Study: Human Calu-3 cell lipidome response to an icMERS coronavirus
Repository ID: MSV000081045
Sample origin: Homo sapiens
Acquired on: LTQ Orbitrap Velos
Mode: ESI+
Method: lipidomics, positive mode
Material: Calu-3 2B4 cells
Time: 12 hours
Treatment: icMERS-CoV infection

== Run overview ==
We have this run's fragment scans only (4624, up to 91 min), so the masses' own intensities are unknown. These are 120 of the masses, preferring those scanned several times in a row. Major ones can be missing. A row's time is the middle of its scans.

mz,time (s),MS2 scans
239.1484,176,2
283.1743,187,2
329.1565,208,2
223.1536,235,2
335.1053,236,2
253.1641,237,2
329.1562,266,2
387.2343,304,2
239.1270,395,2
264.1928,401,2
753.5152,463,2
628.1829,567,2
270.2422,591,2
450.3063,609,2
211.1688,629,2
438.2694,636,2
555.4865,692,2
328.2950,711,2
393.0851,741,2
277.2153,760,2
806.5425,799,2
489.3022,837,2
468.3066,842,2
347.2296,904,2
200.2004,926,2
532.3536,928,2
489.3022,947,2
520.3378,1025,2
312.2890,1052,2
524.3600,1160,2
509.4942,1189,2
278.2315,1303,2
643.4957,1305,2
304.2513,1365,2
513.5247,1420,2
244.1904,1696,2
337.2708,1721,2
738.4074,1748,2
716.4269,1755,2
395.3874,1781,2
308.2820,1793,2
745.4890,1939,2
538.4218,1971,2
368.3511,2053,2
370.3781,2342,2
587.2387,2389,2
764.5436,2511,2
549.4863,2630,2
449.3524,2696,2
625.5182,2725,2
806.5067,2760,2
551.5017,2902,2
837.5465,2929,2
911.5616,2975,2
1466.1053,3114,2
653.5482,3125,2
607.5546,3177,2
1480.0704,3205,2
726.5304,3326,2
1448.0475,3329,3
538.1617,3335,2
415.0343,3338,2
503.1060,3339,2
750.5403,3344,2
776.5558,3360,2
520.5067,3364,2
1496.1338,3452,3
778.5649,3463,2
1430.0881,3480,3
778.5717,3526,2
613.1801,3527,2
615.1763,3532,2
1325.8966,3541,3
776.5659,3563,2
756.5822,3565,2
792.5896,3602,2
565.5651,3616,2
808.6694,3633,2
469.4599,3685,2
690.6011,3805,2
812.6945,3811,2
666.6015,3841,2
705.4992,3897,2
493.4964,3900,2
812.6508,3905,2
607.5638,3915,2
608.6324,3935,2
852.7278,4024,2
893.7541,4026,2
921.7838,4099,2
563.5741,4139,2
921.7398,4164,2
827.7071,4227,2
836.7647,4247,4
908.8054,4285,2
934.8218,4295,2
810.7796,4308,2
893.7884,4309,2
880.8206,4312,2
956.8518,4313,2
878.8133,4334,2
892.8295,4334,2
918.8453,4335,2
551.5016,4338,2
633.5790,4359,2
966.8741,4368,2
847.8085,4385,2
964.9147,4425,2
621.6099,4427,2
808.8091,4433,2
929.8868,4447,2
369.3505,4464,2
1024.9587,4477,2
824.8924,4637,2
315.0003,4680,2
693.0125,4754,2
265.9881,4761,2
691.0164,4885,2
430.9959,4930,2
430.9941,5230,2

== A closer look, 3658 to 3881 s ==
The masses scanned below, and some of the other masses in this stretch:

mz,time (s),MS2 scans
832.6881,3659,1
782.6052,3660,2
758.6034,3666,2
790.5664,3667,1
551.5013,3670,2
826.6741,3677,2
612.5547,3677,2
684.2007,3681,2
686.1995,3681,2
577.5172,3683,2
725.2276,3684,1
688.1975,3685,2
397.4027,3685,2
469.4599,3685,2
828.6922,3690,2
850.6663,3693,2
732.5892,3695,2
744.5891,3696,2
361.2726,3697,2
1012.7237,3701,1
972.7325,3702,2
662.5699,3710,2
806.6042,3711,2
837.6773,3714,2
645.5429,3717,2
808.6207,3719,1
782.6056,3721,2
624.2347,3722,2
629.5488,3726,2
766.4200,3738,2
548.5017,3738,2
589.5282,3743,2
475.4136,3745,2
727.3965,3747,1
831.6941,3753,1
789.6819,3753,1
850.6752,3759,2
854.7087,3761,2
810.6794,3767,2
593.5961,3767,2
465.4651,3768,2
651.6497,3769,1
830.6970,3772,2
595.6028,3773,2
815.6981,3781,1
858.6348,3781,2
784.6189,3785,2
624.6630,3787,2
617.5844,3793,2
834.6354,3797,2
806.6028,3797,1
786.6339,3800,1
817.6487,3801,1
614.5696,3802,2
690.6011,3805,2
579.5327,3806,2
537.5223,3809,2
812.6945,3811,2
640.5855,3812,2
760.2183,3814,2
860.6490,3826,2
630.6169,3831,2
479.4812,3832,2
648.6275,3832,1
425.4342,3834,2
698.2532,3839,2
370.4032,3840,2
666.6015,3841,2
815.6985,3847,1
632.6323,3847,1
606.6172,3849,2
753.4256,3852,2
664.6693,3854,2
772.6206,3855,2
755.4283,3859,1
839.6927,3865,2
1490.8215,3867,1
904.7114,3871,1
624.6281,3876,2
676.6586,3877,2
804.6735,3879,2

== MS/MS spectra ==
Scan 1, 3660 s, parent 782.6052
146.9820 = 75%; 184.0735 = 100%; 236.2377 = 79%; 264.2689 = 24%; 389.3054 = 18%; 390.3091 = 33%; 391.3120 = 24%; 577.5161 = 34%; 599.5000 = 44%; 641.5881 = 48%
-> Best ion formula, uncertain: C45H85NO7P+. (p = 0.84). Likely class: Glycerophospholipids.
Assigned peaks:
  641.5881 = C43H77O3+ (loss of C2H8NO4P)
  389.3054 = C25H41O3+
  264.2689 = C18H34N+
  236.2377 = C16H30N+
  184.0735 = C5H15NO4P+

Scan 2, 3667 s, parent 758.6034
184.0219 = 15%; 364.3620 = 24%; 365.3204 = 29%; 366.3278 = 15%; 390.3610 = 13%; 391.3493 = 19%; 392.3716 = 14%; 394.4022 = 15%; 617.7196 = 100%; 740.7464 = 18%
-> Best ion formula, uncertain: C43H85NO7P+. A better scan would help confirm this. Much of the strong signal is not assigned to this ion.

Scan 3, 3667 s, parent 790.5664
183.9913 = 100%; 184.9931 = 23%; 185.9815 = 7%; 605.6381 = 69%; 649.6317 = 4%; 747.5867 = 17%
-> Best ion formula, uncertain: C44H82NNaO7P+. Another ion of the same compound would help confirm this.

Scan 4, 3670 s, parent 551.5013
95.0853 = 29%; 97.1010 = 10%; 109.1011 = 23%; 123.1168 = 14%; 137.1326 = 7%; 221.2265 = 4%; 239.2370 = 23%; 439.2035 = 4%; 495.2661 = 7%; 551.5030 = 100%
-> The ion is C35H67O4+. (p = 1.00).
Assigned peaks:
  551.5030 = precursor
  239.2370 = C16H31O+
  221.2265 = C16H29+
  137.1326 = C10H17+
  123.1168 = C9H15+
  109.1011 = C8H13+
  97.1010 = C7H13+
  95.0853 = C7H11+

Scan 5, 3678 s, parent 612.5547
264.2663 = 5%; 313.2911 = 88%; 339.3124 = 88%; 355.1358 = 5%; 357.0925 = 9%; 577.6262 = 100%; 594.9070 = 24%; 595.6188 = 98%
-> Best ion formula, uncertain: C37H74NO5+. Much of the strong signal is not assigned to this ion.

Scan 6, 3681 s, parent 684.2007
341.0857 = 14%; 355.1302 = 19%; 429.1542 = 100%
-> Likely siloxane background ion. A better scan would help confirm this. (p = 0.93)

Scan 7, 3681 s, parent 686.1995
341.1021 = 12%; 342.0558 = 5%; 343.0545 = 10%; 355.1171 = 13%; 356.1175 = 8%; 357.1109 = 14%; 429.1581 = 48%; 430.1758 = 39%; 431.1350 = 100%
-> Likely siloxane background ion. A better scan would help confirm this. (p = 0.93)

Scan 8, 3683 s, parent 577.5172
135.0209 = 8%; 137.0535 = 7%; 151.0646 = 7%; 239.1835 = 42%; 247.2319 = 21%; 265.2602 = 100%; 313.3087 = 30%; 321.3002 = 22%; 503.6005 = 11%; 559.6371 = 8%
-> The ion is C37H69O4+. A better scan would help confirm this.

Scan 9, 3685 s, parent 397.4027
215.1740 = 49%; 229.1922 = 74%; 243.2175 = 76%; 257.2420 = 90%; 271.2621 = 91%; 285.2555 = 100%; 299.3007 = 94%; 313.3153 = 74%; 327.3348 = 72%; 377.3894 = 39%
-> Best ion formula, uncertain: C26H53O2+. Much of the strong signal is not assigned to this ion.

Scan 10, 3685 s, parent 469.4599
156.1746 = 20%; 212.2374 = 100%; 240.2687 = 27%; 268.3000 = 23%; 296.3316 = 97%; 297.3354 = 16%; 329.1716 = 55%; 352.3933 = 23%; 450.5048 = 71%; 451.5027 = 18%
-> Best ion formula, uncertain: C30H61O3+. A better scan would help confirm this.

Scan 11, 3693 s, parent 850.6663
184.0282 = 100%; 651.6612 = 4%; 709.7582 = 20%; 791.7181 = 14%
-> Best ion formula, uncertain: C50H93NO7P+. (p = 0.51).
Assigned peaks:
  184.0282 = C8H9O3P+•

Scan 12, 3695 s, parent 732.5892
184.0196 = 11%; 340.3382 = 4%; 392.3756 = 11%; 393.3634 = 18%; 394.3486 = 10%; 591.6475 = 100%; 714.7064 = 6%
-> Best ion formula, uncertain: C41H83NO7P+. A better scan would help confirm this. Much of the strong signal is not assigned to this ion.

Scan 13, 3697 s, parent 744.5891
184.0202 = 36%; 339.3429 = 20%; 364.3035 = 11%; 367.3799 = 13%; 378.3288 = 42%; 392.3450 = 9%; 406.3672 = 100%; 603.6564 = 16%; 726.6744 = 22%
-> Best ion formula, uncertain: C42H83NO7P+.
Assigned peaks:
  406.3672 = C26H48NO2+

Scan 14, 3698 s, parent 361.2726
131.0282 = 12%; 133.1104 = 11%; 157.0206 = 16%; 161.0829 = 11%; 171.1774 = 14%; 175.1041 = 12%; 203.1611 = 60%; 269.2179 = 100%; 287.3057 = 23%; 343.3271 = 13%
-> Best ion formula, uncertain: C23H37O3+. Much of the strong signal is not assigned to this ion.

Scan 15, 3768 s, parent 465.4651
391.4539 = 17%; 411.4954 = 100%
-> Best ion formula, uncertain: C31H61O2+. Another ion of the same compound would help confirm this. Much of the strong signal is not assigned to this ion.

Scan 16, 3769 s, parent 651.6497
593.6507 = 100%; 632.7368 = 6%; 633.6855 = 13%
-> Likely inorganic or metal-containing ion. (p = 0.65)

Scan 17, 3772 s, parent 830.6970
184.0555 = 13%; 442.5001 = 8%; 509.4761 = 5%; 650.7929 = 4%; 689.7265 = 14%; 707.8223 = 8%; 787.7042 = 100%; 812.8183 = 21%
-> The ion is C48H97NO7P+. A better scan would help confirm this. Much of the strong signal is not assigned to this ion.

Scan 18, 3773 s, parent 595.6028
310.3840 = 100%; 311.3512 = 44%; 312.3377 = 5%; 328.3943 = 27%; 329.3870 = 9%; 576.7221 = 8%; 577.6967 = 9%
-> Best ion formula, uncertain: C38H77N2O2+. The selected precursor is its M+2 isotope peak.

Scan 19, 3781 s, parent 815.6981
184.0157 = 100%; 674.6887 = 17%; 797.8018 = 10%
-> Likely the lipid SM 42:1;O2 (C47H95N2O6P, [M+H]+). (p = 0.76).
Assigned peaks:
  184.0157 = C7H7NO3P+

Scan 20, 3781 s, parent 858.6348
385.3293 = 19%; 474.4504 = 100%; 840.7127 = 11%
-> The ion is C51H89NO7P+. A better scan would help confirm this. (p = 0.96).
Assigned peaks:
  474.4504 = C28H60NO4+

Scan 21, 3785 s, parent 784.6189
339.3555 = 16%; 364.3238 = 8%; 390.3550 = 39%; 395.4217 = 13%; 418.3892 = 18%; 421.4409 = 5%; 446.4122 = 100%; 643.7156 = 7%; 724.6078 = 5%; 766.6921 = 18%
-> Best ion formula, uncertain: C45H87NO7P+. (p = 0.69).
Assigned peaks:
  421.4409 = C29H57O+
  418.3892 = C24H52NO4+

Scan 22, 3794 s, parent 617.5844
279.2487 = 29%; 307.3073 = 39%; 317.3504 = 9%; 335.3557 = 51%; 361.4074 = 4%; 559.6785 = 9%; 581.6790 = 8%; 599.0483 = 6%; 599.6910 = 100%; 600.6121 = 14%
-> Best ion formula, uncertain: C41H77O3+. A better scan would help confirm this. Much of the strong signal is not assigned to this ion.

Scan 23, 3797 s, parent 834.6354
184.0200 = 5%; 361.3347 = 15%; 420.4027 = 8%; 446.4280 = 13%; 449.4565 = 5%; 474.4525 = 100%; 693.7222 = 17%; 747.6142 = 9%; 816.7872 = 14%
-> Tentatively the lipid PE 44:4 (C49H90NO8P, [M+H-H2O]+). (p = 0.51).
Assigned peaks:
  474.4525 = C28H60NO4+
  361.3347 = C24H43NO+•

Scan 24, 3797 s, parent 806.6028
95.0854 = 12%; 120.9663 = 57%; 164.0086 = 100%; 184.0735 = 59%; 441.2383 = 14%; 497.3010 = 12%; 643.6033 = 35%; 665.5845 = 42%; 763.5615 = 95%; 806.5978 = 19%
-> Best ion formula, uncertain: C45H86NNaO7P+. (p = 0.65).
Assigned peaks:
  806.5978 = precursor
  763.5615 = C43H81NaO7P+ (loss of C2H5N)
  665.5845 = C43H78NaO3+ (loss of C2H8NO4P)
  441.2383 = C21H39NaO6P+
  164.0086 = C2H8NNaO4P+
  95.0854 = C7H11+

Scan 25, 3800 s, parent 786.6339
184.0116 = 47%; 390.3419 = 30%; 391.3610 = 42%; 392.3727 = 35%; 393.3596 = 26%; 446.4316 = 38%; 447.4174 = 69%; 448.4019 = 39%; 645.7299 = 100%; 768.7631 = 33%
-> The ion is C45H89NO7P+. A better scan would help confirm this.

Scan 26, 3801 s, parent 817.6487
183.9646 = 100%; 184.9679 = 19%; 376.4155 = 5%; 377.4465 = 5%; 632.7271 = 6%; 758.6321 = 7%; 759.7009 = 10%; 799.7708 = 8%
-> Best ion formula, uncertain: C48H90NaO8+. Another ion of the same compound would help confirm this.

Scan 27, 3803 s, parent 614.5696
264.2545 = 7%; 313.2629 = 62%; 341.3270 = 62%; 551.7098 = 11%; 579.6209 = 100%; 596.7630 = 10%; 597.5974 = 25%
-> The ion is C37H76NO5+.

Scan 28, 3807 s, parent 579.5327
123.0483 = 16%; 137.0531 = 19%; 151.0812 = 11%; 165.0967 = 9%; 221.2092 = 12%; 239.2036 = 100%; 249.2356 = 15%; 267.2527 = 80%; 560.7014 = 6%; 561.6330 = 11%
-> The ion is C37H71O4+. A better scan would help confirm this.

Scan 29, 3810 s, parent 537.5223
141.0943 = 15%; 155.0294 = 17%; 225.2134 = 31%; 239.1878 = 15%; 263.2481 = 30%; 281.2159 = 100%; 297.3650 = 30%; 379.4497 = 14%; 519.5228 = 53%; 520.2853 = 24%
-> Best ion formula, uncertain: C35H69O3+. Another ion of the same compound would help confirm this. Much of the strong signal is not assigned to this ion.

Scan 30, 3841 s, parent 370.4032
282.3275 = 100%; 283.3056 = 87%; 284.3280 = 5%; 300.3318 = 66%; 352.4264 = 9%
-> The ion is C24H52NO+. A better scan would help confirm this. Much of the strong signal is not assigned to this ion.

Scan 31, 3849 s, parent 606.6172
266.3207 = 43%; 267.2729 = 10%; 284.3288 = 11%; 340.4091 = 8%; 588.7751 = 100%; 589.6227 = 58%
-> The ion is C40H80NO2+. A better scan would help confirm this. Much of the strong signal is not assigned to this ion.

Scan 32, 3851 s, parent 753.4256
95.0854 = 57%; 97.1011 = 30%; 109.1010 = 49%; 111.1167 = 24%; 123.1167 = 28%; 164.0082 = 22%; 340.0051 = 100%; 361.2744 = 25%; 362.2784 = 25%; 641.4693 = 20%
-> Fragments with one fitting formula: 123.1167 C9H15+, 111.1167 C8H15+, 109.1010 C8H13+, 97.1011 C7H13+, 95.0854 C7H11+.

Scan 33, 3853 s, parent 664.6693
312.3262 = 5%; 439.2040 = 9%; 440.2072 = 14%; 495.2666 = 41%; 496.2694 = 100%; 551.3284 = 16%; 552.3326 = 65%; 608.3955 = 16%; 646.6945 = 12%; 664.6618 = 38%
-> Likely inorganic or metal-containing ion. A better scan would help confirm this. (p = 0.77)

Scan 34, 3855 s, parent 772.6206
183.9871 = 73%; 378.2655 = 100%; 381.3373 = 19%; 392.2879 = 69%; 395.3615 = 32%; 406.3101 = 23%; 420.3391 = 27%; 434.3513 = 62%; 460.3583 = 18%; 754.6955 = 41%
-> Best ion formula, uncertain: C44H87NO7P+. A better scan would help confirm this.

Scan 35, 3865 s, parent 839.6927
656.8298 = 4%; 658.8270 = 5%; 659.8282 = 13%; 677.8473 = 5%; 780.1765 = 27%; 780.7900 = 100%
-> Best ion formula, uncertain: C47H97N2NaO6P+. A better scan would help confirm this. Much of the strong signal is not assigned to this ion.

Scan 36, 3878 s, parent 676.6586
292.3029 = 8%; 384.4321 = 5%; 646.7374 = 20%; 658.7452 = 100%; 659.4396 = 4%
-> The ion is C44H86NO3+. A better scan would help confirm this. Much of the strong signal is not assigned to this ion.

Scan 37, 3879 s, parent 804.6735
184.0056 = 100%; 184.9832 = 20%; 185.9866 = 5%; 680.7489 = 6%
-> Best ion formula, uncertain: C46H93NO7P+. The selected precursor is its M+2 isotope peak.

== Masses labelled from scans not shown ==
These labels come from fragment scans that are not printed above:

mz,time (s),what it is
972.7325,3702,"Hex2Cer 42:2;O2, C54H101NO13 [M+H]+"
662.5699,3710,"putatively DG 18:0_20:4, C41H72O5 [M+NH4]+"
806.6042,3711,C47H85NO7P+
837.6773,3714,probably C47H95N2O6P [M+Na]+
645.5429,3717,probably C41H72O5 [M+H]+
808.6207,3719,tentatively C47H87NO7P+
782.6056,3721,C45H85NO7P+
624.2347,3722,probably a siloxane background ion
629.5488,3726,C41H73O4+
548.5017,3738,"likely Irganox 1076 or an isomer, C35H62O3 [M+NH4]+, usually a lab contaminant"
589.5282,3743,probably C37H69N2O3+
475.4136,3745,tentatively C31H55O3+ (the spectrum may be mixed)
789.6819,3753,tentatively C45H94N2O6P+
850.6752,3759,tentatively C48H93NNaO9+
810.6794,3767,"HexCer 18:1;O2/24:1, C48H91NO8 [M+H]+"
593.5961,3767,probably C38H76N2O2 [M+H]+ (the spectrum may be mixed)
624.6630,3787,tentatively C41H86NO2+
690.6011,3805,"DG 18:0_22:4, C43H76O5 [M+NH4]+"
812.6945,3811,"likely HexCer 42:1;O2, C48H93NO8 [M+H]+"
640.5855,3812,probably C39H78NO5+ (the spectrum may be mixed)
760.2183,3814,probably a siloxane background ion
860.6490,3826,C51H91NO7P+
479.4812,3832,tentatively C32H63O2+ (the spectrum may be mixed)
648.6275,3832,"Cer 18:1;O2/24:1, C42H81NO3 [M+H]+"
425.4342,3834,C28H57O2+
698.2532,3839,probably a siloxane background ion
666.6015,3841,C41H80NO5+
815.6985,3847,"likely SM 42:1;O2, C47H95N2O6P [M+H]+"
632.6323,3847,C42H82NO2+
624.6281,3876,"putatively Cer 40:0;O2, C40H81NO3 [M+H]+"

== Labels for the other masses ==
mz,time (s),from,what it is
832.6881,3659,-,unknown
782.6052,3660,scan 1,tentatively C45H85NO7P+
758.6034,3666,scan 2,tentatively C43H85NO7P+ (the spectrum may be mixed)
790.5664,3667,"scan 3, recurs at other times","tentatively C44H82NNaO7P+ (perhaps background, or a peak's tail)"
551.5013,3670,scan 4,C35H67O4+
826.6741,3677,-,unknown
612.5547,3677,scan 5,tentatively C37H74NO5+ (the spectrum may be mixed)
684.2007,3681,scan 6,probably a siloxane background ion
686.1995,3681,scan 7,probably a siloxane background ion
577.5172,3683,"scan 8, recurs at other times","probably C37H69O4+ (perhaps background, or a peak's tail)"
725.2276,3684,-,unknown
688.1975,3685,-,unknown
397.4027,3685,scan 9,tentatively C26H53O2+ (the spectrum may be mixed)
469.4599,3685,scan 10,tentatively C30H61O3+
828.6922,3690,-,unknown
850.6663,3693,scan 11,tentatively C50H93NO7P+
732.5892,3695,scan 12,tentatively C41H83NO7P+ (the spectrum may be mixed)
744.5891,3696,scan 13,tentatively C42H83NO7P+
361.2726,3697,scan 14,tentatively C23H37O3+ (the spectrum may be mixed)
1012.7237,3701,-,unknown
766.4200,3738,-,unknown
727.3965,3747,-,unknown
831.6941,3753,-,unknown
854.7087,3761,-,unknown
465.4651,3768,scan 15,tentatively C31H61O2+ (the spectrum may be mixed)
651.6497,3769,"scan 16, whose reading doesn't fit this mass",unknown
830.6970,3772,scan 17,probably C48H97NO7P+ (the spectrum may be mixed)
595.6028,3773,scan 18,perhaps an isotope peak of C38H77N2O2+
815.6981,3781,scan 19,"likely SM 42:1;O2, C47H95N2O6P [M+H]+"
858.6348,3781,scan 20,probably C51H89NO7P+
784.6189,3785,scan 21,tentatively C45H87NO7P+
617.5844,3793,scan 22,tentatively C41H77O3+ (the spectrum may be mixed)
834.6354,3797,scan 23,"tentatively PE 44:4, C49H90NO8P [M+H-H2O]+"
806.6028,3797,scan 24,tentatively C45H86NNaO7P+
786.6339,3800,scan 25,probably C45H89NO7P+
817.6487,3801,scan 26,tentatively C48H90NaO8+
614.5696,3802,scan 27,probably C37H76NO5+
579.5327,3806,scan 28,probably C37H71O4+
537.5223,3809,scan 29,tentatively C35H69O3+ (the spectrum may be mixed)
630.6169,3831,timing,probably [M+H-H2O]+ of the molecule that gives 648.6275 (Cer 18:1;O2/24:1)
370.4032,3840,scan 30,probably C24H52NO+ (the spectrum may be mixed)
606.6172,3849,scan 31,probably C40H80NO2+ (the spectrum may be mixed)
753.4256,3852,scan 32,unknown
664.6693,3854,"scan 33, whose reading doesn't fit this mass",unknown
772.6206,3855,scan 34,tentatively C44H87NO7P+
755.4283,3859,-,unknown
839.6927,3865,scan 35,tentatively C47H97N2NaO6P+ (the spectrum may be mixed)
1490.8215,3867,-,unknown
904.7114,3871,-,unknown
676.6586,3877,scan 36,probably C44H86NO3+ (the spectrum may be mixed)
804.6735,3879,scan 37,perhaps an isotope peak of C46H93NO7P+

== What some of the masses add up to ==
- At 3832 s, 2 masses probably come from one molecule, Cer 18:1;O2/24:1 (C42H81NO3): 648.6275 [M+H]+ and 630.6169 [M+H-H2O]+.